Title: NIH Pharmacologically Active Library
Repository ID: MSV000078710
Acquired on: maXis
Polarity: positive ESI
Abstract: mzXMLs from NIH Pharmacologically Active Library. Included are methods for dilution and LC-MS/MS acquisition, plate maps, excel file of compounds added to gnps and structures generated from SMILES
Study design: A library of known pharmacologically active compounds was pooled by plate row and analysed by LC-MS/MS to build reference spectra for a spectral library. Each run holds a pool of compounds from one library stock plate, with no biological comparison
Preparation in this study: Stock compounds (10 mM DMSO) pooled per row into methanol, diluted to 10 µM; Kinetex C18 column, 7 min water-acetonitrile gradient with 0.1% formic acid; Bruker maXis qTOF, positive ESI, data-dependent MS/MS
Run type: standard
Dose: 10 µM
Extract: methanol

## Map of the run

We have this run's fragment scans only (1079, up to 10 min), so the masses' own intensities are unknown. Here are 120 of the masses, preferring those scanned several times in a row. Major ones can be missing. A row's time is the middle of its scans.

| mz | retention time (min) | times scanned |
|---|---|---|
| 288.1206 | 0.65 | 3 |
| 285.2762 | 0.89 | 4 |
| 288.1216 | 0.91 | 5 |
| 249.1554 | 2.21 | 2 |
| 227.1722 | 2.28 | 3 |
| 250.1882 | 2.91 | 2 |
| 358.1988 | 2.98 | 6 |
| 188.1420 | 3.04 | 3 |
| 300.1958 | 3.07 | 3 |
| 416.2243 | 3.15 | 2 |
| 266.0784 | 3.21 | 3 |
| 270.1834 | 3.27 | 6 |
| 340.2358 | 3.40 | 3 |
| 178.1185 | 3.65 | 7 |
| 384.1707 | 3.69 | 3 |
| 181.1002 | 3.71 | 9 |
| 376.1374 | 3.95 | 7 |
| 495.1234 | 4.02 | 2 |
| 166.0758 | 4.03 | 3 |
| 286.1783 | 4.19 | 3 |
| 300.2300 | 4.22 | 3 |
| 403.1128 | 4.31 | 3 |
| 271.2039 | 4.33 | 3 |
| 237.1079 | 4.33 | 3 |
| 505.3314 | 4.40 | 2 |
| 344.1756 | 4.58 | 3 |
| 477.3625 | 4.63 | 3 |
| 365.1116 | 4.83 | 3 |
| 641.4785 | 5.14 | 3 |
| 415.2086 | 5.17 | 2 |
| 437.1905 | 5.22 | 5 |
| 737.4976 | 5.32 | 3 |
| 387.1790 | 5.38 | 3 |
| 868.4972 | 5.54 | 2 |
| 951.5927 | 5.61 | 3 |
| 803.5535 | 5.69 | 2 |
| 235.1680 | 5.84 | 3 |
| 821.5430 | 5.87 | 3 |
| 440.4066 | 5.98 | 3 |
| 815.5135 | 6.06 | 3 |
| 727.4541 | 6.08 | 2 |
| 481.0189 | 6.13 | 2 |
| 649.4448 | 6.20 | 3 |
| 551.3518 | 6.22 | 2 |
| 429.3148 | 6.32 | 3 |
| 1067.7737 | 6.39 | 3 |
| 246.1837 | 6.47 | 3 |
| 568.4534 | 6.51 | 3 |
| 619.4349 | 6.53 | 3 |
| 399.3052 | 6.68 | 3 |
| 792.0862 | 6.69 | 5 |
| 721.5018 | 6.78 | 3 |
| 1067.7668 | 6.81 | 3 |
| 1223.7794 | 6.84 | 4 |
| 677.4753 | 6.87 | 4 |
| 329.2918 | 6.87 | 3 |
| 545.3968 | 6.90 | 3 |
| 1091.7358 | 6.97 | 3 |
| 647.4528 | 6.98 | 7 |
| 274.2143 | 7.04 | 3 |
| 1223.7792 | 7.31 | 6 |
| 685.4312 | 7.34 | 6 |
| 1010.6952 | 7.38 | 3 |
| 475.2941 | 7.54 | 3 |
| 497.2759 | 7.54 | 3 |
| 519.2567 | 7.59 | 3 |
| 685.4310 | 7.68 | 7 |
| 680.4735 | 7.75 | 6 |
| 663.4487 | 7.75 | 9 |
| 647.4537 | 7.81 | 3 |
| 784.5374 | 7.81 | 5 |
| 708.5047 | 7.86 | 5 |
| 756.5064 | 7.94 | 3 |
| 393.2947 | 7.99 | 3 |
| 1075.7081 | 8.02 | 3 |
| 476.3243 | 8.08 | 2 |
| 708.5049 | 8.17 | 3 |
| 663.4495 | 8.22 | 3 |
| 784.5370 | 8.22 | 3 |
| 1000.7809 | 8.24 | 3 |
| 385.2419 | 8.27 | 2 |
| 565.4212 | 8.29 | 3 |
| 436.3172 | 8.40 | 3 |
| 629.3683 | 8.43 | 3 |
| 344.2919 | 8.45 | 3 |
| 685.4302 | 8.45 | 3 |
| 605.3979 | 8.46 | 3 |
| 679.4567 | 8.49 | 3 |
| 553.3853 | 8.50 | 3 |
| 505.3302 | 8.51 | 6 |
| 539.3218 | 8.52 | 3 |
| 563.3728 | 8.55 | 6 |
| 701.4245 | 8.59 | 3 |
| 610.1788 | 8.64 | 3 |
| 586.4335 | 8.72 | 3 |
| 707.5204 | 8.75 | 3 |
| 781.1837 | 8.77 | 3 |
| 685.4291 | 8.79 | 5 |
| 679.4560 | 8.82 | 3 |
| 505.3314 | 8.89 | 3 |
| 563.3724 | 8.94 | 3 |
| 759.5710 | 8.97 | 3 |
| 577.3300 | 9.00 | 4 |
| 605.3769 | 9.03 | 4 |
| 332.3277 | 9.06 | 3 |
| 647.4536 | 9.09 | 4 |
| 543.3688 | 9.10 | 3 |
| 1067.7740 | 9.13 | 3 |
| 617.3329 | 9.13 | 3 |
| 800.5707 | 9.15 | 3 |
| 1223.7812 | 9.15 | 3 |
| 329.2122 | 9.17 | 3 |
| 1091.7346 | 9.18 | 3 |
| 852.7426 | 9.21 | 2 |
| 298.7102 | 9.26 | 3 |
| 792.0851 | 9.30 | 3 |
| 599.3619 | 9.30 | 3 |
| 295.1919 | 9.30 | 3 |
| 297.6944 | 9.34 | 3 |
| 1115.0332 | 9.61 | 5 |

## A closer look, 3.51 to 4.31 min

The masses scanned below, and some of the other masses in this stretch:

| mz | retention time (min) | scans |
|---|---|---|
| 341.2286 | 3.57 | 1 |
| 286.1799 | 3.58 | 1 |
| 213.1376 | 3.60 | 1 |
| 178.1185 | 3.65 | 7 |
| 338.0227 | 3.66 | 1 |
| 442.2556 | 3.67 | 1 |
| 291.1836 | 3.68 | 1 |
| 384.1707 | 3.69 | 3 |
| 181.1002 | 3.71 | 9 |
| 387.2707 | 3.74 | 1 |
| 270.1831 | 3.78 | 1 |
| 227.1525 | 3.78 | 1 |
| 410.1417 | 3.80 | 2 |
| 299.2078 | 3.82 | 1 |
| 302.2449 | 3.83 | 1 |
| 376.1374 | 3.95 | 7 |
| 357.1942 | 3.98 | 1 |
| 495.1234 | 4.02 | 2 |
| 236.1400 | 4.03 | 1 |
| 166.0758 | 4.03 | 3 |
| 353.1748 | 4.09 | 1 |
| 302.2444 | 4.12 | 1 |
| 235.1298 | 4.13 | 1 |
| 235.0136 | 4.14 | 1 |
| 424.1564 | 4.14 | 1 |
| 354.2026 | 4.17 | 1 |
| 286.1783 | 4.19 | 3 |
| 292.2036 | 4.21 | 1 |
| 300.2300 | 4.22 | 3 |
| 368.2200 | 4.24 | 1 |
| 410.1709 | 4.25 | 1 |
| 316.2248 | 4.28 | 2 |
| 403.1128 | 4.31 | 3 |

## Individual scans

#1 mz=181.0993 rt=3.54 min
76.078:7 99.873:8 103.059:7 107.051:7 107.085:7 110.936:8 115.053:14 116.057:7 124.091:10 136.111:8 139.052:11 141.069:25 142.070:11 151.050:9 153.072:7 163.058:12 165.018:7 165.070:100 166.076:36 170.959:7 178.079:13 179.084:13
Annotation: Tentative composition C14H13+.
Peak assignments:
- 165.070 C13H9+ loss of CH4
- 141.069 C11H9+ loss of C3H4
- 115.053 C9H7+ loss of C5H6

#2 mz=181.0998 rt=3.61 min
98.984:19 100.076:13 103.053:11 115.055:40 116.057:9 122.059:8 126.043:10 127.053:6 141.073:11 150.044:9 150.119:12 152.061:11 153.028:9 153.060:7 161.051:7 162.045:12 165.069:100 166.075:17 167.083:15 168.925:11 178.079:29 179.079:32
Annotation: Tentative composition C14H13+. This spectrum alone may not be enough to confirm it.

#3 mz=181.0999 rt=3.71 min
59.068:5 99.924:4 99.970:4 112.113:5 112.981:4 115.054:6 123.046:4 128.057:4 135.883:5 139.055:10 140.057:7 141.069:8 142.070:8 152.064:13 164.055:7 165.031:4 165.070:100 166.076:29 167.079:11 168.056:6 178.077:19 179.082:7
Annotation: Tentative composition C14H13+. This spectrum alone may not be enough to confirm it.
Peak assignments:
- 165.070 C13H9+ loss of CH4
- 141.069 C11H9+ loss of C3H4
- 139.055 C11H7+ loss of C3H6
- 115.054 C9H7+ loss of C5H6

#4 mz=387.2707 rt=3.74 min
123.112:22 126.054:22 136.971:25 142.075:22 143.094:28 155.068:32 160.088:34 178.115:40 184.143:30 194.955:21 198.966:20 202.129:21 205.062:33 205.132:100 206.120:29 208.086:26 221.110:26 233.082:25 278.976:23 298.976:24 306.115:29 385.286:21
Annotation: Tentative composition C20H36N4NaO2+. This scan alone may not settle the call.
Peak assignments:
- 202.129 C10H17N3Na+
- 160.088 C9H10N3+

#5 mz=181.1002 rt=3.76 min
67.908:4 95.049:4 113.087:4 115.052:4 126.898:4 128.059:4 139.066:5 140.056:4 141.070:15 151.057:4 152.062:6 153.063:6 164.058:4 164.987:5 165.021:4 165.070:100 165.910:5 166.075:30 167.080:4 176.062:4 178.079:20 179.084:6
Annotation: Tentative composition C14H13+. May be an in-source fragment.
Peak assignments:
- 165.070 C13H9+ loss of CH4
- 141.070 C11H9+ loss of C3H4
- 115.052 C9H7+ loss of C5H6

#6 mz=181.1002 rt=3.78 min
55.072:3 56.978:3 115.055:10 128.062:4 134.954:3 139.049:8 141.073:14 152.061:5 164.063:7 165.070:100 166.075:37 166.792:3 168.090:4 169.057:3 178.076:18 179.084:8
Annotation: Tentative composition C14H13+. May be an in-source fragment.
Peak assignments:
- 165.070 C13H9+ loss of CH4
- 115.055 C9H7+ loss of C5H6

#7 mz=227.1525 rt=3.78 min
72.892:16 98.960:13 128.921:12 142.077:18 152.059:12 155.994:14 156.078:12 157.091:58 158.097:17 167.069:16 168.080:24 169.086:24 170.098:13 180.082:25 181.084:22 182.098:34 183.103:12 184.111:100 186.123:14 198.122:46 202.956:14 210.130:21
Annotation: Tentatively Pirlindole, Cc1ccc2c(c1)c1c3n2CCNC3CCC1 (C15H18N2, [M+H]+). Some main peaks are unassigned, so the spectrum may be mixed.

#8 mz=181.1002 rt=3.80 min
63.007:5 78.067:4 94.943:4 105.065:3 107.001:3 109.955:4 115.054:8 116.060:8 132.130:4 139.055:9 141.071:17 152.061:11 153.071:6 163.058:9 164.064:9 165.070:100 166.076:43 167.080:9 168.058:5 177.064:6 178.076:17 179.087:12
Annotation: Tentative composition C14H13+.
Peak assignments:
- 165.070 C13H9+ loss of CH4
- 153.071 C12H9+ loss of C2H4
- 141.071 C11H9+ loss of C3H4
- 139.055 C11H7+ loss of C3H6
- 115.054 C9H7+ loss of C5H6
Candidates for C14H14O [M+H-H2O]+, with the chance of each:
- cyclopropyl(naphthalen-2-yl)methanol, OC(c1ccc2ccccc2c1)C1CC1 0.07
- 4-naphthalen-2-ylbut-3-en-2-ol, CC(O)C=Cc1ccc2ccccc2c1 0.06
- not listed 0.87

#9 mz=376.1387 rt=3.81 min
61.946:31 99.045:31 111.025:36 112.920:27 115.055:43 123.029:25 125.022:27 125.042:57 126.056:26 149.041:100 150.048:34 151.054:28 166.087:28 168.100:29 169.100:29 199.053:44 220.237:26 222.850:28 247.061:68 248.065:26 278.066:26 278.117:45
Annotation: Tentatively Tiagabine, Cc1ccsc1C(=CCCN1CCCC(C(=O)O)C1)c1sccc1C (C20H25NO2S2, [M+H]+).
Peak assignments:
- 278.117 C15H20NO2S+ loss of C5H6S
- 278.066 C14H16NOS2+ loss of C6H10O
- 247.061 C14H15S2+
- 169.100 C13H13+
- 168.100 C9H14NO2+
- 151.054 C12H7+
- 149.041 C9H9S+
- 126.056 C6H8NO2+
- 125.042 C7H9S+
- 123.029 C4H11S2+
- 115.055 C9H7+
- 111.025 C6H7S+
- 99.045 C5H7O2+
Candidates for C20H25NO2S2 [M+H]+, with the chance of each:
- Tiagabine, Cc1ccsc1C(=CCCN1CCCC(C(=O)O)C1)c1sccc1C 0.69
- Cc1sccc1C(=CCCN1CCCC1CC(=O)O)c1ccsc1C 0.08
- Cc1ccc(C(=CCCN2CCCC(C(=O)O)C2)c2ccc(C)s2)s1 0.07
- Cc1ccsc1C(=CCCOC(=O)C1CCCNC1)c1sccc1C 0.05
- Cc1csc(C(=CCCN2CCCC(C(=O)O)C2)c2cc(C)cs2)c1 0.05
- not listed 0.06

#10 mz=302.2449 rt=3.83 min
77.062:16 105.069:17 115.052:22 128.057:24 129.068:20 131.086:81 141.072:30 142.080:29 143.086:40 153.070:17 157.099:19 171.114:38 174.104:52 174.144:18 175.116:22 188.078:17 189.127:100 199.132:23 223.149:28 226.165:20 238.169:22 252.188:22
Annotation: Tentative composition C20H32NO+.

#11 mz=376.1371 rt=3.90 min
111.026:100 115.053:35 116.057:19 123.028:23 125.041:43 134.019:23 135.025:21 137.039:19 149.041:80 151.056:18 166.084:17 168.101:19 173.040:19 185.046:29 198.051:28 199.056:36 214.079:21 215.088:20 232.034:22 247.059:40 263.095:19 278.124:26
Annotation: [M+H]+ of C20H25NO2S2: Tiagabine, Cc1ccsc1C(=CCCN1CCCC(C(=O)O)C1)c1sccc1C.
Peak assignments:
- 215.088 C14H15S+
- 199.056 C13H11S+
- 185.046 C9H13S2+
- 173.040 C11H9S+
- 168.101 C9H14NO2+
- 166.084 C9H12NO2+
- 149.041 C9H9S+
- 135.025 C8H7S+
- 125.041 C7H9S+
- 123.028 C4H11S2+
- 115.053 C9H7+
- 111.026 C6H7S+
Candidates for C20H25NO2S2 [M+H]+, with the chance of each:
- Tiagabine, Cc1ccsc1C(=CCCN1CCCC(C(=O)O)C1)c1sccc1C 0.90
- not listed 0.10

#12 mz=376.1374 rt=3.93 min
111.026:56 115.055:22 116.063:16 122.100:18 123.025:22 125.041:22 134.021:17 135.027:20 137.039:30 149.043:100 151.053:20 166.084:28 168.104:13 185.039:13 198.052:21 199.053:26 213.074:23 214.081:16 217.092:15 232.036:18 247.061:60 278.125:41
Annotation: [M+H]+ of C20H25NO2S2, probably Tiagabine, Cc1ccsc1C(=CCCN1CCCC(C(=O)O)C1)c1sccc1C.
Peak assignments:
- 247.061 C14H15S2+ (piece *CCC=C(c1sccc1C)c1sccc1C)
- 166.084 C9H12NO2+
- 151.053 C12H7+
- 149.043 C9H9S+
- 135.027 C8H7S+
- 125.041 C7H9S+
- 123.025 C7H7S+
- 111.026 C6H7S+
Candidates for C20H25NO2S2 [M+H]+, with the chance of each:
- Tiagabine, Cc1ccsc1C(=CCCN1CCCC(C(=O)O)C1)c1sccc1C 0.90
- not listed 0.10

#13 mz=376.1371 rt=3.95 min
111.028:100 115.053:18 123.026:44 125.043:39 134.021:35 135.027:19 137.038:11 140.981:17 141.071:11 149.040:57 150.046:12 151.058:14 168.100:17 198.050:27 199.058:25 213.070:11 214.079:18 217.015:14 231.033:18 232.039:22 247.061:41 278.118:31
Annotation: [M+H]+ of C20H25NO2S2: Tiagabine, Cc1ccsc1C(=CCCN1CCCC(C(=O)O)C1)c1sccc1C.
Peak assignments:
- 278.118 C15H20NO2S+ (piece *C(=CCCN1CCCC(C(=O)O)C1)c1sccc1C)
- 247.061 C14H15S2+ (piece *CCC=C(c1sccc1C)c1sccc1C)
- 217.015 C12H9S2+
- 213.070 C14H13S+
- 168.100 C9H14NO2+
- 151.058 C9H11S+
- 141.071 C11H9+
- 140.981 C6H5S2+
- 135.027 C8H7S+
- 125.043 C7H9S+
- 123.026 C7H7S+
- 115.053 C9H7+
- 111.028 C6H7S+
Candidates for C20H25NO2S2 [M+H]+, with the chance of each:
- Tiagabine, Cc1ccsc1C(=CCCN1CCCC(C(=O)O)C1)c1sccc1C 0.90
- not listed 0.10

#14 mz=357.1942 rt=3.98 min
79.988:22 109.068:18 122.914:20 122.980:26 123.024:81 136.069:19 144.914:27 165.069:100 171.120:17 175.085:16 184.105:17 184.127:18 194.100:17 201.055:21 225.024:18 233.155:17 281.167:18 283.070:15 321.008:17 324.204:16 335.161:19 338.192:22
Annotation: Tentatively Fluanisone, COc1ccccc1N1CCN(CCCC(=O)c2ccc(F)cc2)CC1 (C21H25FN2O2, [M+H]+). Likely class: Organooxygen compounds.
Peak assignments:
- 233.155 C15H21O2+
- 175.085 C10H11N2O+
Candidates for C21H25FN2O2 [M+H]+, with the chance of each:
- Fluanisone, COc1ccccc1N1CCN(CCCC(=O)c2ccc(F)cc2)CC1 0.58
- Nc1ccc(C2(O)CCN(CCCC(=O)c3ccc(F)cc3)CC2)cc1 0.04
- not listed 0.38

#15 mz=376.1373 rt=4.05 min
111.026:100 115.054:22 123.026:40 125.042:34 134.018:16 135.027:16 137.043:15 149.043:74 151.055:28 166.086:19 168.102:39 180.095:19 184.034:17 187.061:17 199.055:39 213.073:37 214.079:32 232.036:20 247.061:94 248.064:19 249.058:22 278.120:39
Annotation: [M+H]+ of C20H25NO2S2: Tiagabine, Cc1ccsc1C(=CCCN1CCCC(C(=O)O)C1)c1sccc1C.
Peak assignments:
- 278.120 C15H20NO2S+ (piece *C(=CCCN1CCCC(C(=O)O)C1)c1sccc1C)
- 247.061 C14H15S2+ (piece *CCC=C(c1sccc1C)c1sccc1C)
- 187.061 C9H15S2+
- 168.102 C9H14NO2+
- 166.086 C9H12NO2+
- 149.043 C9H9S+
- 137.043 C8H9S+
- 135.027 C8H7S+
- 125.042 C7H9S+
- 123.026 C7H7S+
- 115.054 C9H7+
- 111.026 C6H7S+
Candidates for C20H25NO2S2 [M+H]+, with the chance of each:
- Tiagabine, Cc1ccsc1C(=CCCN1CCCC(C(=O)O)C1)c1sccc1C 0.92
- not listed 0.08

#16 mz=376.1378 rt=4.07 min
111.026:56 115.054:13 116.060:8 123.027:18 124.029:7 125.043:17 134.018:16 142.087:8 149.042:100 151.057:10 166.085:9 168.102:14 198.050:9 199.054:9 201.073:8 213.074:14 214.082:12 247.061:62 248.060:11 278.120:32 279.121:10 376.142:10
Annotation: [M+H]+ of C20H25NO2S2: Tiagabine, Cc1ccsc1C(=CCCN1CCCC(C(=O)O)C1)c1sccc1C.
Peak assignments:
- 376.142 C20H26NO2S2+ (precursor)
- 278.120 C15H20NO2S+ (piece *C(=CCCN1CCCC(C(=O)O)C1)c1sccc1C)
- 247.061 C14H15S2+ (piece *CCC=C(c1sccc1C)c1sccc1C)
- 201.073 C13H13S+
- 168.102 C9H14NO2+
- 166.085 C9H12NO2+
- 151.057 C9H11S+
- 149.042 C9H9S+
- 142.087 C7H12NO2+ (piece *CN1CCCC(C(=O)O)C1)
- 125.043 C7H9S+
- 123.027 C7H7S+
- 115.054 C9H7+
- 111.026 C6H7S+
Candidates for C20H25NO2S2 [M+H]+, with the chance of each:
- Tiagabine, Cc1ccsc1C(=CCCN1CCCC(C(=O)O)C1)c1sccc1C 0.92
- not listed 0.08

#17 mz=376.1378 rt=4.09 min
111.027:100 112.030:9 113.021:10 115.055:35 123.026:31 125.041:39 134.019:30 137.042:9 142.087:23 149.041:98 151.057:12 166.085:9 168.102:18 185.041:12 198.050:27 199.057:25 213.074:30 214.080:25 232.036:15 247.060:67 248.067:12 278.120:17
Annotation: [M+H]+ of C20H25NO2S2: Tiagabine, Cc1ccsc1C(=CCCN1CCCC(C(=O)O)C1)c1sccc1C.
Peak assignments:
- 247.060 C14H15S2+ (piece *CCC=C(c1sccc1C)c1sccc1C)
- 199.057 C13H11S+
- 185.041 C12H9S+
- 168.102 C9H14NO2+
- 166.085 C9H12NO2+
- 151.057 C9H11S+
- 149.041 C9H9S+
- 142.087 C7H12NO2+ (piece *CN1CCCC(C(=O)O)C1)
- 137.042 C8H9S+
- 125.041 C7H9S+
- 123.026 C7H7S+
- 115.055 C9H7+
- 111.027 C6H7S+
Candidates for C20H25NO2S2 [M+H]+, with the chance of each:
- Tiagabine, Cc1ccsc1C(=CCCN1CCCC(C(=O)O)C1)c1sccc1C 0.92
- not listed 0.08

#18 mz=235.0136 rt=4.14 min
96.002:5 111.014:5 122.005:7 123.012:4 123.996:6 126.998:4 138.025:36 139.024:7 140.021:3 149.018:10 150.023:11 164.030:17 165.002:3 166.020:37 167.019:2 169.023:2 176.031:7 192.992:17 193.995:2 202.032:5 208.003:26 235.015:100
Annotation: [M+H]+ of C8H5F3N2OS: Riluzole, Nc1nc2ccc(OC(F)(F)F)cc2s1.
Peak assignments:
- 235.015 C8H6F3N2OS+ (precursor)
- 208.003 C7H5F3NOS+ loss of HCN
- 192.992 C7H4F3OS+ loss of CH2N2
- 176.031 C7H5F3NO+ loss of CHNS
- 169.023 C7H6FN2S+ loss of CF2O
- 164.030 C6H5F3NO+ loss of C2HNS
- 149.018 C4H6FN2OS+ loss of C4F2
Candidates for C8H5F3N2OS [M+H]+, with the chance of each:
- Riluzole, Nc1nc2ccc(OC(F)(F)F)cc2s1 0.99
- not listed 0.01

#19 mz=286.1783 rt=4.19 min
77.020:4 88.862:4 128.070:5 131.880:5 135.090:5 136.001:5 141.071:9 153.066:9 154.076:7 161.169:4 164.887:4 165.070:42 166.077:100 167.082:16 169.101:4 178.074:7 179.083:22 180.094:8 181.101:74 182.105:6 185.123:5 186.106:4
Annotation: Tentative composition C18H24NO2+. Likely class: Benzene and substituted derivatives.
Peak assignments:
- 181.101 C14H13+
- 169.101 C13H13+
- 141.071 C11H9+
- 128.070 C6H10NO2+

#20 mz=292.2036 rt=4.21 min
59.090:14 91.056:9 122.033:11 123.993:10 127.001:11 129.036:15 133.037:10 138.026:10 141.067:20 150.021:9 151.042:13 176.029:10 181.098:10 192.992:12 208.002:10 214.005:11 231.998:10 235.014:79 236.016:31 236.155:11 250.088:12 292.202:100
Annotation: Tentative composition C21H26N+. This scan alone may not settle the call. Some main peaks are unassigned, so the spectrum may be mixed.

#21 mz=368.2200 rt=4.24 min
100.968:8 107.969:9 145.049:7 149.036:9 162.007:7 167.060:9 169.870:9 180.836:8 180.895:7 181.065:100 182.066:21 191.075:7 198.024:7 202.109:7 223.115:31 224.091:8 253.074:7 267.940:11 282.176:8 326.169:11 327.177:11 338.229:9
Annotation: Tentative composition C23H30NO3+. Likely class: Benzopyrans.
Peak assignments:
- 181.065 C13H9O+

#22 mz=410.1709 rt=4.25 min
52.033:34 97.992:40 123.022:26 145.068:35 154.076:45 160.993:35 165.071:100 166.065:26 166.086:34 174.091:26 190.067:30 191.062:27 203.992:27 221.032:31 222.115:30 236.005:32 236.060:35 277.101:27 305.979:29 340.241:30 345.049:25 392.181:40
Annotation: Tentatively Trifluperidol, O=C(CCCN1CCC(O)(c2cccc(C(F)(F)F)c2)CC1)c1ccc(F)cc1 (C22H23F4NO2, [M+H]+).

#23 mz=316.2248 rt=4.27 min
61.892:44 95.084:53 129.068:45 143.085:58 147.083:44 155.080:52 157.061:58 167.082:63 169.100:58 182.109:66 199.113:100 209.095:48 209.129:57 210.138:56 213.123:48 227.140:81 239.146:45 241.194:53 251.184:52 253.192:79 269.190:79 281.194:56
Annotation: Tentative composition C15H30N3O4+. This spectrum alone may not be enough to confirm it. Some main peaks are unassigned, so the spectrum may be mixed.

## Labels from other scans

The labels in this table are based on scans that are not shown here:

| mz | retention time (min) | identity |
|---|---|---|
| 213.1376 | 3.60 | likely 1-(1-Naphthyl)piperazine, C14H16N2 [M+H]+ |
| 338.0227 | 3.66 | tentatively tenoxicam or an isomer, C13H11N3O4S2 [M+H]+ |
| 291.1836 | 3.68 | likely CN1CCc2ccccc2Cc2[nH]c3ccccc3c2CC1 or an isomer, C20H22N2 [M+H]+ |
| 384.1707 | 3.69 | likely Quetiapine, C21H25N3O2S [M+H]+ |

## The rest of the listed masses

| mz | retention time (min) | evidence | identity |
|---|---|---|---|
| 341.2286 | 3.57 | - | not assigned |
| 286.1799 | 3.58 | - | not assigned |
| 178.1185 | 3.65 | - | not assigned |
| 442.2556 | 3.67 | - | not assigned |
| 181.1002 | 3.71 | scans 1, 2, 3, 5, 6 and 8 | tentatively C14H13+ |
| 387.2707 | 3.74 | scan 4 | tentatively C20H36N4NaO2+ |
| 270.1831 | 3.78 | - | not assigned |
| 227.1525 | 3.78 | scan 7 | tentatively Pirlindole, C15H18N2 [M+H]+ (the spectrum may be mixed) |
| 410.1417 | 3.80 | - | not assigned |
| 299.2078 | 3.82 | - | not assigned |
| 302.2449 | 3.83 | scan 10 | tentatively C20H32NO+ |
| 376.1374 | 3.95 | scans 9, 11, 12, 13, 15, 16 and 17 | Tiagabine, C20H25NO2S2 [M+H]+ |
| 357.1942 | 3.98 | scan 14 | tentatively Fluanisone, C21H25FN2O2 [M+H]+ |
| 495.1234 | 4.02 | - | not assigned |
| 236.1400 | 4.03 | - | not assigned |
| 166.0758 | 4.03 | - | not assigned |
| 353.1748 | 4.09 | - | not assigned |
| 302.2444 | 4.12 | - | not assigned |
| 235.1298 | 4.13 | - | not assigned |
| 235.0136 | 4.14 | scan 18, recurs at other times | Riluzole, C8H5F3N2OS [M+H]+ (perhaps background, or a peak's tail) |
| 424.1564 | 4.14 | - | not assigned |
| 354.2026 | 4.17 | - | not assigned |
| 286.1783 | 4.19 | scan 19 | tentatively C18H24NO2+ |
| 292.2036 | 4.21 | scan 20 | tentatively C21H26N+ (the spectrum may be mixed) |
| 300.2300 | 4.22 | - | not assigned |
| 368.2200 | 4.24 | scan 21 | tentatively C23H30NO3+ |
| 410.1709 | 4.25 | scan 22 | tentatively Trifluperidol, C22H23F4NO2 [M+H]+ |
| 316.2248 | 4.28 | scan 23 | tentatively C15H30N3O4+ (the spectrum may be mixed) |
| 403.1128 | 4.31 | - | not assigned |